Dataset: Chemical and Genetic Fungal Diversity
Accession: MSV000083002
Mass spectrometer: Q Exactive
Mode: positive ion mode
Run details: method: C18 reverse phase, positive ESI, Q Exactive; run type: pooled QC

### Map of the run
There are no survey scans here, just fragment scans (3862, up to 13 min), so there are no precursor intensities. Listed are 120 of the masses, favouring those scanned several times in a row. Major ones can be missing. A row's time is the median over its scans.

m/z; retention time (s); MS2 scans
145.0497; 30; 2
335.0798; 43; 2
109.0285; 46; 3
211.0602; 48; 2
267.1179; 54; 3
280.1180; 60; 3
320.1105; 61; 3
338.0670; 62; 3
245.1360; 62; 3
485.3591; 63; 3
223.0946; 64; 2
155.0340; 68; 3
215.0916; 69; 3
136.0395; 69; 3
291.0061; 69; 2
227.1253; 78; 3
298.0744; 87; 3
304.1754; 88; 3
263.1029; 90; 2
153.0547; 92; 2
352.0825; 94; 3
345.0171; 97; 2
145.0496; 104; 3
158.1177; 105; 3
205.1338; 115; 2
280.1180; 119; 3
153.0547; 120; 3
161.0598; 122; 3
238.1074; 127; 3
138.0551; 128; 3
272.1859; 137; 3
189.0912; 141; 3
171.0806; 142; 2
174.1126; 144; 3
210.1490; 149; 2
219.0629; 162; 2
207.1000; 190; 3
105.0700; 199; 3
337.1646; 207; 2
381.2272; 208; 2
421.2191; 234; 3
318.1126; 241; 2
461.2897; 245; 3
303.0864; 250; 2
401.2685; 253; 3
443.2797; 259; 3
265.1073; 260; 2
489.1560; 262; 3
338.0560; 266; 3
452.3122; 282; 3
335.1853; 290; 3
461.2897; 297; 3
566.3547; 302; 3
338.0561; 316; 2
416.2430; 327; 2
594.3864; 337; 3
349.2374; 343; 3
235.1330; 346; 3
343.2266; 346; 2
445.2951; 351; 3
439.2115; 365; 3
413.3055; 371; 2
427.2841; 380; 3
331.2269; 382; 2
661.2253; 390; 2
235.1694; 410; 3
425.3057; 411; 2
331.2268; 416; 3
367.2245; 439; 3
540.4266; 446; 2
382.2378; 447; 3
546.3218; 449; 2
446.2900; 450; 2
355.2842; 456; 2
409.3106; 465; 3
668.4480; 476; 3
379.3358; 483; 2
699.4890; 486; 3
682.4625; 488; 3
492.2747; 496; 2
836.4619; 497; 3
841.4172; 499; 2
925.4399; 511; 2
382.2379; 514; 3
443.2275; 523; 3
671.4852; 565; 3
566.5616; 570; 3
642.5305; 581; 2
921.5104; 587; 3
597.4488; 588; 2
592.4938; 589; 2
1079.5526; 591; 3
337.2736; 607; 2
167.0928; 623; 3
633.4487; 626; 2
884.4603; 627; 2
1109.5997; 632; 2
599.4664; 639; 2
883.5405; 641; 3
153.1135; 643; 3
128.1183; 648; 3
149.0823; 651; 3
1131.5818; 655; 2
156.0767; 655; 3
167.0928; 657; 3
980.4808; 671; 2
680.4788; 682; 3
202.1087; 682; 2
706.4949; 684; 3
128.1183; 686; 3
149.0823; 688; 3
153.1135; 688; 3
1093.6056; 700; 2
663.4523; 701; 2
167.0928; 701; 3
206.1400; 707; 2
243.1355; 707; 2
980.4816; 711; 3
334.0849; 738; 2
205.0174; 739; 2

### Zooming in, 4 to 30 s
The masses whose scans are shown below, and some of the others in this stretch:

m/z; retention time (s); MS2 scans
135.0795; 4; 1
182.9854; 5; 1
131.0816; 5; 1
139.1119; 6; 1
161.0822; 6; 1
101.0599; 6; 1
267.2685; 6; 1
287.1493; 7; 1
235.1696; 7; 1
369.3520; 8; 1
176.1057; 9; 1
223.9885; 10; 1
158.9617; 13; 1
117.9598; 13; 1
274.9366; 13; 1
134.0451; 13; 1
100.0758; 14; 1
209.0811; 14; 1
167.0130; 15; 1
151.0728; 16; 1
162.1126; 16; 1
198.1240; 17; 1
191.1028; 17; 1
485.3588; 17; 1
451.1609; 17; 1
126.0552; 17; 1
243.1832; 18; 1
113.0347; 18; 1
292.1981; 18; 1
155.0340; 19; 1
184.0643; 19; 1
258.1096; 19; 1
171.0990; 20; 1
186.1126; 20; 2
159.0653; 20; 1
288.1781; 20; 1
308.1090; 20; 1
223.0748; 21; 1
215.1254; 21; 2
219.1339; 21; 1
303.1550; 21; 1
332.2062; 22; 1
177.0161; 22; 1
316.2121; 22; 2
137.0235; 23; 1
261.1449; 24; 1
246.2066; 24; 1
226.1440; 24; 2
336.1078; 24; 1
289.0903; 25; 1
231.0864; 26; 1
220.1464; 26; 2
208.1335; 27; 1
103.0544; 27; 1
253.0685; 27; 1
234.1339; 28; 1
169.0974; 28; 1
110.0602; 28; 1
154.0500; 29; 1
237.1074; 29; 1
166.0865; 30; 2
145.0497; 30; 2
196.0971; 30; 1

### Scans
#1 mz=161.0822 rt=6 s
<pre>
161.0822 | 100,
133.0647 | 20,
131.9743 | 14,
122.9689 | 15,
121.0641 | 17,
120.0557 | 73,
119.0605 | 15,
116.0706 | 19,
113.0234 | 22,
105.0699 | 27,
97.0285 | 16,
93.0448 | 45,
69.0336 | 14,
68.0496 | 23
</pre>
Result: The ion is C8H9N4+. Estimated probability 1.00.
Peaks:
  68.0496 C4H6N+
  93.0448 C5H5N2+
  119.0605 C7H7N2+
  120.0557 C6H6N3+
  121.0641 C6H7N3+•
  161.0822 C8H9N4+ precursor

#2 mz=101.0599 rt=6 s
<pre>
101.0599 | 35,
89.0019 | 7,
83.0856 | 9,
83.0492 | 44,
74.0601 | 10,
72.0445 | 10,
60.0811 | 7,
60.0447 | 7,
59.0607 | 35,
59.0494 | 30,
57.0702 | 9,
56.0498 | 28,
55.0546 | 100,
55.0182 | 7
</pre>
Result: C5H9O2+; most likely C5H8O2 as [M+H]+. No structure assigned. Estimated probability 0.93.
Ranked candidates for C5H8O2 [M+H]+:
  5-valerolactone, O=C1CCCCO1 24%
  pent-2-enoic acid, CCC=CC(=O)O 11%
  4-ethyloxetan-2-one, CCC1CC(=O)O1 3%
  Cyclobutanecarboxylic acid, O=C(O)C1CCC1 3%
  not listed 59%
Peaks:
  55.0182 C3H3O+
  55.0546 C4H7+
  57.0702 C4H9+
  59.0494 C3H7O+
  83.0492 C5H7O+
  101.0599 C5H9O2+ precursor

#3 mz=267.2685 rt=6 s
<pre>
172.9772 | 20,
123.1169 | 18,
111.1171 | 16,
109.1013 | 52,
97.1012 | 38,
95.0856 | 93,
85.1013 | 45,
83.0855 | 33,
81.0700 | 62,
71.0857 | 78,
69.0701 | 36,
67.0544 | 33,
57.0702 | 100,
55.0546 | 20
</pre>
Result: The ion is C18H35O+. Estimated probability 1.00.
Ranked candidates for C18H34O [M+H]+:
  octadec-1-yn-3-ol, C#CC(O)CCCCCCCCCCCCCCC 5%
  octadec-1-en-5-one, C=CCCC(=O)CCCCCCCCCCCCC 5%
  octadec-17-en-6-one, C=CCCCCCCCCCCC(=O)CCCCC 4%
  not listed 86%
Peaks:
  55.0546 C4H7+
  57.0702 C4H9+
  67.0544 C5H7+
  69.0701 C5H9+
  71.0857 C5H11+
  81.0700 C6H9+
  83.0855 C6H11+
  85.1013 C6H13+
  95.0856 C7H11+
  97.1012 C7H13+
  109.1013 C8H13+
  111.1171 C8H15+
  123.1169 C9H15+

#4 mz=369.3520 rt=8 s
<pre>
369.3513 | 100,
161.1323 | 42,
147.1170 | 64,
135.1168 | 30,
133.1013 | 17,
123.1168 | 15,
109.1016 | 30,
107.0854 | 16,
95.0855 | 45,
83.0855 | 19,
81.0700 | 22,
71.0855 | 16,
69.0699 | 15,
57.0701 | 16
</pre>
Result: The ion is C27H45+. Estimated probability 1.00. Class: Steroids and steroid derivatives.
Peaks:
  57.0701 C4H9+
  69.0699 C5H9+
  71.0855 C5H11+
  81.0700 C6H9+
  83.0855 C6H11+
  95.0855 C7H11+
  107.0854 C8H11+
  109.1016 C8H13+
  123.1168 C9H15+
  133.1013 C10H13+
  135.1168 C10H15+
  147.1170 C11H15+
  161.1323 C12H17+
  369.3513 C27H45+ precursor

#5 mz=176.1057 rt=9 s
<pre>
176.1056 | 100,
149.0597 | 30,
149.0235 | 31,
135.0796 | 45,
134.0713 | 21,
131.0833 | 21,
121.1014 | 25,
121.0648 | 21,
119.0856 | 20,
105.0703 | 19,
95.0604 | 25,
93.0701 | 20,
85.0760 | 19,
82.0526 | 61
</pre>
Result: Mass differences fit CH3NO to 131.0833. Fragments with one fitting formula: 134.0713 C7H8N3+, 121.1014 C9H13+, 121.0648 C8H9O+, 119.0856 C9H11+, 105.0703 C8H9+, 93.0701 C7H9+.

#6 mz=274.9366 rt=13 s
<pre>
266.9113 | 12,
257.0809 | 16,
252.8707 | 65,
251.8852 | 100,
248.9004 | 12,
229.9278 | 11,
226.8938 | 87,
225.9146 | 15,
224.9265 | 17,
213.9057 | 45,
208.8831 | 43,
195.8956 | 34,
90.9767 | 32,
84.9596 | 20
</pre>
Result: Likely inorganic or metal-containing ion. Estimated probability 0.65.

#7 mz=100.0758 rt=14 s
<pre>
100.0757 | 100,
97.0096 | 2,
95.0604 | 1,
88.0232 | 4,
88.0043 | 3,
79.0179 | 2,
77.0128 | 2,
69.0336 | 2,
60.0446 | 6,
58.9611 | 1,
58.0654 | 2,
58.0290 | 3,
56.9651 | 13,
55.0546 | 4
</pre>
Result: Best ion formula, uncertain: C5H10NO+.

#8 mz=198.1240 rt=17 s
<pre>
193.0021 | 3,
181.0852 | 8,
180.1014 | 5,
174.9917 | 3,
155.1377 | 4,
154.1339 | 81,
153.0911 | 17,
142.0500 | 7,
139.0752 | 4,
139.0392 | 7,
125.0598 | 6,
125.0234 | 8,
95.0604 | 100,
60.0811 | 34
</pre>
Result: The ion is C9H16N3O2+. Estimated probability 0.93.
Ranked candidates for C9H15N3O2 [M+H]+:
  Hercynine, C[N+](C)(C)C(Cc1cnc[nH]1)C(=O)[O-] 25%
  not listed 75%
Peaks:
  60.0811 C3H10N+
  95.0604 C5H7N2+
  125.0598 C7H9O2+
  139.0752 C8H11O2+
  154.1339 C8H16N3+

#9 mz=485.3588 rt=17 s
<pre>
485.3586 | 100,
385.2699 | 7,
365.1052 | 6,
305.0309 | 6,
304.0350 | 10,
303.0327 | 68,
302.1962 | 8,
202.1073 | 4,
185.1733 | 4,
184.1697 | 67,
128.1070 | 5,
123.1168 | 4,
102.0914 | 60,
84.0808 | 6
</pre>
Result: C26H49N2O6+; most likely C26H48N2O6 as [M+H]+. No structure assigned. Estimated probability 0.97.
Ranked candidates for C26H48N2O6 [M+H]+:
  CC1(C)CC(OC(=O)CCC(=O)OC2CC(C)(C)N(CCO)C(C)(C)C2)CC(C)(C)N1CCO 31%
  CC1(C)CC(O)CC(C)(C)N1CCOC(=O)CCC(=O)OCCN1C(C)(C)CC(O)CC1(C)C (in silico) 5%
  CCON1C(C)(C)CC(OC(=O)CCC(=O)OC2CC(C)(C)N(OCC)C(C)(C)C2)CC1(C)C 4%
  CC(O)N1C(C)(C)CC(OC(=O)CCC(=O)OC2CC(C)(C)N(C(C)O)C(C)(C)C2)CC1(C)C 3%
  not listed 57%
Peaks:
  84.0808 C5H10N+
  102.0914 C5H12NO+
  123.1168 C9H15+
  128.1070 C7H14NO+
  184.1697 C11H22NO+
  202.1073 C9H16NO4+
  302.1962 C15H28NO5+
  385.2699 C20H37N2O5+
  485.3586 C26H49N2O6+ precursor

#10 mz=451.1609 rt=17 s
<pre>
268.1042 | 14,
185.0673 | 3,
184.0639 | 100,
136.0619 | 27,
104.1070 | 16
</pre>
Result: Fragments with one fitting formula: 136.0619 C5H6N5+, 104.1070 C5H14NO+. Possible markers: 136.0619 (protonated adenine), 104.1070 (choline).

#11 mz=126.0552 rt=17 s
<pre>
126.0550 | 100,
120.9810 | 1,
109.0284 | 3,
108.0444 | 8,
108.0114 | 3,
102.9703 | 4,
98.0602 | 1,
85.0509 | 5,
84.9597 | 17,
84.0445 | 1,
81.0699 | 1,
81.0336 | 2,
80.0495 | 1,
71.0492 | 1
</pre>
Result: C6H8NO2+; most likely C6H7NO2 as [M+H]+. No structure assigned.

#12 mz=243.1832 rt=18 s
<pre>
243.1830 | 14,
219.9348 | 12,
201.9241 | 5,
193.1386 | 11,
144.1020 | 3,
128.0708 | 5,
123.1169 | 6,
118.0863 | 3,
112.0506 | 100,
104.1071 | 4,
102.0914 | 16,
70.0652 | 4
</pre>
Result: Fragments with one fitting formula: 128.0708 C6H10NO2+, 123.1169 C9H15+, 112.0506 C4H6N3O+, 102.0914 C5H12NO+.

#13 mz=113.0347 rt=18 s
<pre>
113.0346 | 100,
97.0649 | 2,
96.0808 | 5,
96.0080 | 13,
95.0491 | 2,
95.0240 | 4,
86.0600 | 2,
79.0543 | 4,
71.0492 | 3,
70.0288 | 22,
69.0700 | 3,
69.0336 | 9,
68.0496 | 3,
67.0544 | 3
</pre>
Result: C4H5N2O2+; most likely C4H4N2O2 as [M+H]+. No structure assigned. Estimated probability 0.99.
Ranked candidates for C4H4N2O2 [M+H]+:
  Uracil, O=c1cc[nH]c(=O)[nH]1 26%
  4-iminooxazin-3-one, N=c1cco[nH]c1=O 6%
  not listed 68%
Peaks:
  70.0288 C3H4NO+
  95.0240 C4H3N2O+
  96.0080 C4H2NO2+
  113.0346 C4H5N2O2+ precursor

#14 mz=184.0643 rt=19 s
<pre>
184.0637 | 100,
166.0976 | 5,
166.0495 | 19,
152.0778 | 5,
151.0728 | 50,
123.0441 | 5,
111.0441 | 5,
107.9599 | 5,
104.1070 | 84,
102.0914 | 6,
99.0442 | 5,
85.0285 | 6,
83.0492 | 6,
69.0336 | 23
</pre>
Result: Tentatively choline sulfate, C[N+](C)(C)CCOS(=O)(=O)[O-] (C5H13NO4S, [M+H]+). Estimated probability 0.66. Class: Organic sulfuric acids and derivatives. This scan alone may not settle the call.
Ranked candidates for C5H13NO4S [M+H]+:
  choline sulfate, C[N+](C)(C)CCOS(=O)(=O)[O-] 66%
  not listed 34%
Peaks:
  69.0336 C4H5O+
  83.0492 C5H7O+
  85.0285 C4H5O2+
  99.0442 C5H7O2+
  102.0914 C5H12NO+
  104.1070 C5H14NO+
  184.0637 C5H14NO4S+ precursor

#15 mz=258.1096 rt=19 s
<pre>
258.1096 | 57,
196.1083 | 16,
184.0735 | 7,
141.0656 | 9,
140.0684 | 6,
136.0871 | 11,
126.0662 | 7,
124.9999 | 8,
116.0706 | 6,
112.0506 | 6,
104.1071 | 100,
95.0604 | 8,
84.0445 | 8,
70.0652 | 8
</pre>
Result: Best ion formula, uncertain: C8H21NO6P+. This scan alone may not settle the call. Estimated probability 0.88.
Peaks:
  70.0652 C4H8N+
  84.0445 C4H6NO+
  104.1071 C5H14NO+
  116.0706 C5H10NO2+
  124.9999 C2H6O4P+
  184.0735 C5H15NO4P+
  258.1096 C8H21NO6P+ precursor

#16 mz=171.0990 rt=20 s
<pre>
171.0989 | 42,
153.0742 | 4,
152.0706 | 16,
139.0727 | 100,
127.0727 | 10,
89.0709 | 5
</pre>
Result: Likely 2-N-(methoxymethyl)-1,3,5-triazine-2,4,6-triamine, COCNc1nc(N)nc(N)n1 (C5H10N6O, [M+H]+). Estimated probability 0.73. Class: Triazines.
Ranked candidates for C5H10N6O [M+H]+:
  2-N-(methoxymethyl)-1,3,5-triazine-2,4,6-triamine, COCNc1nc(N)nc(N)n1 73%
  not listed 27%
Peaks:
  89.0709 C3H9N2O+
  171.0989 C5H11N6O+ precursor

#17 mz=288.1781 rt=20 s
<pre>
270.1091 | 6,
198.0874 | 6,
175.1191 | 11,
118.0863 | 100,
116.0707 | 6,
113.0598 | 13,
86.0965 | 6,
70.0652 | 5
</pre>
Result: Fragments with one fitting formula: 118.0863 C5H12NO2+, 86.0965 C5H12N+.

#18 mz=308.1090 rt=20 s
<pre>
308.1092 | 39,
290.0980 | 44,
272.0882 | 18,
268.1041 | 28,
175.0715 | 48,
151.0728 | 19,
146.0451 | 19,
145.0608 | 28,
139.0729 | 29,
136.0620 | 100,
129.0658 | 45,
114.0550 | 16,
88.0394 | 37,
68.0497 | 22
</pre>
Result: C10H18N3O8+; most likely C10H17N3O8 as [M+H]+. No structure assigned. Estimated probability 0.70.
Ranked candidates for C10H17N3O8 [M+H]+:
  Aspergillomarasmine A, NC(CNC(CNC(CC(=O)O)C(=O)O)C(=O)O)C(=O)O 35%
  not listed 65%
Peaks:
  68.0497 C4H6N+
  88.0394 C3H6NO2+
  114.0550 C5H8NO2+
  129.0658 C5H9N2O2+
  145.0608 C5H9N2O3+
  146.0451 C5H8NO4+
  175.0715 C6H11N2O4+
  272.0882 C10H14N3O6+
  290.0980 C10H16N3O7+
  308.1092 C10H18N3O8+ precursor

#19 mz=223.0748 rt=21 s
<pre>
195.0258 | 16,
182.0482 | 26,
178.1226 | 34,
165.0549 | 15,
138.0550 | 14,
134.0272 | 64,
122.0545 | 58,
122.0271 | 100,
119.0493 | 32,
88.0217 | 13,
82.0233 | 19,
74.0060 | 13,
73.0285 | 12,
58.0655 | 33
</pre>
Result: C7H15N2O4S+; most likely C7H14N2O4S as [M+H]+. No structure assigned. Estimated probability 0.73. Class: Carboxylic acids and derivatives.
Ranked candidates for C7H14N2O4S [M+H]+:
  Cystathionine, NC(CCSCC(N)C(=O)O)C(=O)O 26%
  CC(SCC(N)C(=O)O)C(N)C(=O)O 9%
  not listed 65%
Peaks:
  58.0655 C3H8N+
  73.0285 C3H5O2+
  74.0060 C2H4NS+
  88.0217 C3H6NS+
  122.0271 C3H8NO2S+
  134.0272 C4H8NO2S+
  138.0550 C7H8NO2+
  182.0482 C5H12NO4S+

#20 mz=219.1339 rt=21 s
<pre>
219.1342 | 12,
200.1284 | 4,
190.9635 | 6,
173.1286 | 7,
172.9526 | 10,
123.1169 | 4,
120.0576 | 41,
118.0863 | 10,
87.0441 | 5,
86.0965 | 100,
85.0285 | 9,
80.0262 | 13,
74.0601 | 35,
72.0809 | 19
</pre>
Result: C9H19N2O4+; most likely C9H18N2O4 as [M+H]+. No structure assigned. Estimated probability 0.96. Class: Carboxylic acids and derivatives.
Ranked candidates for C9H18N2O4 [M+H]+:
  Leu-Ser, CC(C)CC(N)C(=O)NC(CO)C(=O)O 14%
  isoleucylserine, CCC(C)C(N)C(=O)NC(CO)C(=O)O 7%
  not listed 79%
Peaks:
  72.0809 C4H10N+
  74.0601 C3H8NO+
  80.0262 C5H4O+•
  85.0285 C4H5O2+
  86.0965 C5H12N+
  87.0441 C4H7O2+
  118.0863 C5H12NO2+
  120.0576 C8H8O+•
  173.1286 C8H17N2O2+
  219.1342 C9H19N2O4+ precursor

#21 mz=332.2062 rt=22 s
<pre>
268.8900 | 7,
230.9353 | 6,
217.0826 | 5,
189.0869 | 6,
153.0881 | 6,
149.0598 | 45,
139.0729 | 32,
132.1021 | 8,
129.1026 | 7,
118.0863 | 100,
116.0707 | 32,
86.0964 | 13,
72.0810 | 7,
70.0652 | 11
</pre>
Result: Best ion formula, uncertain: C16H30NO6+. This scan alone may not settle the call. Estimated probability 0.69.
Peaks:
  70.0652 C4H8N+
  72.0810 C4H10N+
  86.0964 C5H12N+
  116.0707 C5H10NO2+
  118.0863 C5H12NO2+
  132.1021 C6H14NO2+
  149.0598 C9H9O2+

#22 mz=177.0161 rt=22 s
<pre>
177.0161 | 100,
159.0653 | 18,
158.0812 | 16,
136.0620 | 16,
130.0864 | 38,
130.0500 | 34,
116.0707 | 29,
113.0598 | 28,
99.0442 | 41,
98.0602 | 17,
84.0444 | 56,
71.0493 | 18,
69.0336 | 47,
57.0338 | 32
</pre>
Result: Fragments with one fitting formula: 69.0336 C4H5O+, 57.0338 C3H5O+.

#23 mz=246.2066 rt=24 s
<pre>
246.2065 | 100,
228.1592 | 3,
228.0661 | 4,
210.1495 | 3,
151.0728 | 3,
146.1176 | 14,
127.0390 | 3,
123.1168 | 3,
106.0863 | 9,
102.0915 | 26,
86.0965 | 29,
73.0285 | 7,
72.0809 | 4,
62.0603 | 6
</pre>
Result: Best ion formula, uncertain: C13H28NO3+. Estimated probability 0.81.
Ranked candidates for C13H27NO3 [M+H]+:
  CC1(C)CC(O)CC(C)(C)N1CCOCCO (in silico) 7%
  CC(C)(O)CON1C(C)(C)CC(O)CC1(C)C 4%
  not listed 89%
Peaks:
  62.0603 C2H8NO+
  72.0809 C4H10N+
  73.0285 C3H5O2+
  86.0965 C5H12N+
  102.0915 C5H12NO+
  106.0863 C4H12NO2+
  123.1168 C9H15+
  146.1176 C7H16NO2+
  246.2065 C13H28NO3+ precursor

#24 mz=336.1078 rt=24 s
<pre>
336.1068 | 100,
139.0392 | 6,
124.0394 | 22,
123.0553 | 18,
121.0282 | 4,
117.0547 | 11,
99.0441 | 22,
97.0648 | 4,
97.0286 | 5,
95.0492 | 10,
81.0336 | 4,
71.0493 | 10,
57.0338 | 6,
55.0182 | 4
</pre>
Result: The ion is C16H18NO7+. Estimated probability 0.93.
Peaks:
  55.0182 C3H3O+
  57.0338 C3H5O+
  71.0493 C4H7O+
  81.0336 C5H5O+
  95.0492 C6H7O+
  97.0286 C5H5O2+
  97.0648 C6H9O+
  99.0441 C5H7O2+
  117.0547 C5H9O3+
  121.0282 C7H5O2+
  124.0394 C6H6NO2+
  139.0392 C7H7O3+
  336.1068 C16H18NO7+ precursor

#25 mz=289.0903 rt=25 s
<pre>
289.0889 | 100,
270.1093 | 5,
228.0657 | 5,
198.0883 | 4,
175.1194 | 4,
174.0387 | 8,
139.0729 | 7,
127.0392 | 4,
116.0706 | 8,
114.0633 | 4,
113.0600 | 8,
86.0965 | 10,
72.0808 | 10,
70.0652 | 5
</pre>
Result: Fragments with one fitting formula: 127.0392 C6H7O3+, 116.0706 C5H10NO2+, 113.0600 C6H9O2+, 86.0965 C5H12N+, 72.0808 C4H10N+, 70.0652 C4H8N+. Possible markers: 86.0965 (leucine or isoleucine immonium), 70.0652 (proline immonium).

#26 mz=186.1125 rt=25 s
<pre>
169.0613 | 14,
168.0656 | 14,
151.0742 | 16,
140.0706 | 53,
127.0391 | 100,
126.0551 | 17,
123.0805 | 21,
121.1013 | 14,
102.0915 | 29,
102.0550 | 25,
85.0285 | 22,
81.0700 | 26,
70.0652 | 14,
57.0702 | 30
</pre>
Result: C9H16NO3+; most likely C9H15NO3 as [M+H]+. No structure assigned. This scan alone may not settle the call. Estimated probability 0.72.
Peaks:
  57.0702 C4H9+
  70.0652 C4H8N+
  81.0700 C6H9+
  85.0285 C4H5O2+
  102.0550 C4H8NO2+
  102.0915 C5H12NO+
  123.0805 C8H11O+
  126.0551 C6H8NO2+
  127.0391 C6H7O3+
  140.0706 C7H10NO2+

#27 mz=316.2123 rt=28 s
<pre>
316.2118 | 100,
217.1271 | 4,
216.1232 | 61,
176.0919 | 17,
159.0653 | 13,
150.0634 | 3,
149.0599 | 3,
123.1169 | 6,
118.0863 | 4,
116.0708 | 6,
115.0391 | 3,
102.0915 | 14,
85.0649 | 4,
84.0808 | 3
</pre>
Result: Tentatively COC(=O)CCC(=O)OCCN1C(C)(C)CC(O)CC1(C)C (C16H29NO5, [M+H]+). Estimated probability 0.63.
Ranked candidates for C16H29NO5 [M+H]+:
  COC(=O)CCC(=O)OCCN1C(C)(C)CC(O)CC1(C)C 63%
  C=C(CC(=O)OC)OOCCN1C(C)(C)CC(O)CC1(C)C 6%
  COC(=O)CCC(=O)OCCN1C(C)(C)CCC(O)C1(C)C 3%
  not listed 28%
Peaks:
  84.0808 C5H10N+
  85.0649 C5H9O+
  102.0915 C5H12NO+
  115.0391 C5H7O3+
  116.0708 C5H10NO2+
  118.0863 C5H12NO2+
  123.1169 C9H15+
  149.0599 C9H9O2+
  159.0653 C7H11O4+
  176.0919 C7H14NO4+
  216.1232 C10H18NO4+
  316.2118 C16H30NO5+ precursor

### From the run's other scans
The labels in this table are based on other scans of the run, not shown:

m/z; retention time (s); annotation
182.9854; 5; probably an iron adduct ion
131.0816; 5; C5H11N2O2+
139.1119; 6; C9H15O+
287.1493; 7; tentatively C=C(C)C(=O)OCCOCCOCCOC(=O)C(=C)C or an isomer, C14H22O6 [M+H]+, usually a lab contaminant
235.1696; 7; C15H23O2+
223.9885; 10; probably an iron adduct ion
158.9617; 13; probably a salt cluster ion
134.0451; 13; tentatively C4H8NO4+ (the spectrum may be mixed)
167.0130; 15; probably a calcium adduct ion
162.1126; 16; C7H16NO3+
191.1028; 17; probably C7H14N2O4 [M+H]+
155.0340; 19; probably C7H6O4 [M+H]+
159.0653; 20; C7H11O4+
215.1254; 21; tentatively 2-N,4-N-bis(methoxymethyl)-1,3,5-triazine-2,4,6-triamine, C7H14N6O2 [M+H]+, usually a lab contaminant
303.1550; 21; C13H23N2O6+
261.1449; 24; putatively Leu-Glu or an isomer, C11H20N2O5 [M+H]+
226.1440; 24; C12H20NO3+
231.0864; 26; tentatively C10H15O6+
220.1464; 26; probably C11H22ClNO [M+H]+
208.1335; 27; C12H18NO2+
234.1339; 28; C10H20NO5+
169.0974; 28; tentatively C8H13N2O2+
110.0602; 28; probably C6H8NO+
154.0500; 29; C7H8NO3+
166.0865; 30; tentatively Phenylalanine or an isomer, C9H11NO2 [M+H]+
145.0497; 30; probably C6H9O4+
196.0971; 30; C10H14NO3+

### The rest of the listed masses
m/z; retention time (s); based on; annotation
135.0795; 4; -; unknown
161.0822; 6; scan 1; C8H9N4+
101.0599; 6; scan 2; probably C5H8O2 [M+H]+
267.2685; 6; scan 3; C18H35O+
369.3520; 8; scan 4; C27H45+
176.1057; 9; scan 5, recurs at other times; unknown (perhaps background, or a peak's tail)
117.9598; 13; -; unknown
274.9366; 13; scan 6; probably an inorganic or metal-containing ion
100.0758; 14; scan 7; tentatively C5H10NO+
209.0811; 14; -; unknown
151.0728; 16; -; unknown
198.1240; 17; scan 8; C9H16N3O2+
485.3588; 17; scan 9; probably C26H48N2O6 [M+H]+
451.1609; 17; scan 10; unknown
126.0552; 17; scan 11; probably C6H7NO2 [M+H]+
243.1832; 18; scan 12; unknown
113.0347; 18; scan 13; probably C4H4N2O2 [M+H]+
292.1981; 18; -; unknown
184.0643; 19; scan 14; tentatively choline sulfate, C5H13NO4S [M+H]+
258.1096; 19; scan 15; tentatively C8H21NO6P+
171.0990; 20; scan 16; likely 2-N-(methoxymethyl)-1,3,5-triazine-2,4,6-triamine, C5H10N6O [M+H]+
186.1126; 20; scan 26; probably C9H15NO3 [M+H]+
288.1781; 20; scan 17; unknown
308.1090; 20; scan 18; probably C10H17N3O8 [M+H]+
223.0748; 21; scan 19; probably C7H14N2O4S [M+H]+
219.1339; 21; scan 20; probably C9H18N2O4 [M+H]+
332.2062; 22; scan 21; tentatively C16H30NO6+
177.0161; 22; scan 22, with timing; probably [M+Na]+ of the molecule that gives 155.0340 (C7H6O4)
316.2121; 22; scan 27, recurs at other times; tentatively COC(=O)CCC(=O)OCCN1C(C)(C)CC(O)CC1(C)C, C16H29NO5 [M+H]+, usually a lab contaminant (perhaps background, or a peak's tail)
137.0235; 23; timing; probably [M+H-H2O]+ of the molecule that gives 155.0340 (C7H6O4)
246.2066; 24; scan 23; tentatively C13H28NO3+
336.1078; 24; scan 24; C16H18NO7+
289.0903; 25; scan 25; unknown
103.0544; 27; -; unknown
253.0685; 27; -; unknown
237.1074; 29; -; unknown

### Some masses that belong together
- At 19 s, 3 masses probably come from one molecule, C7H6O4: 155.0340 [M+H]+, 177.0161 [M+Na]+ and 137.0235 [M+H-H2O]+.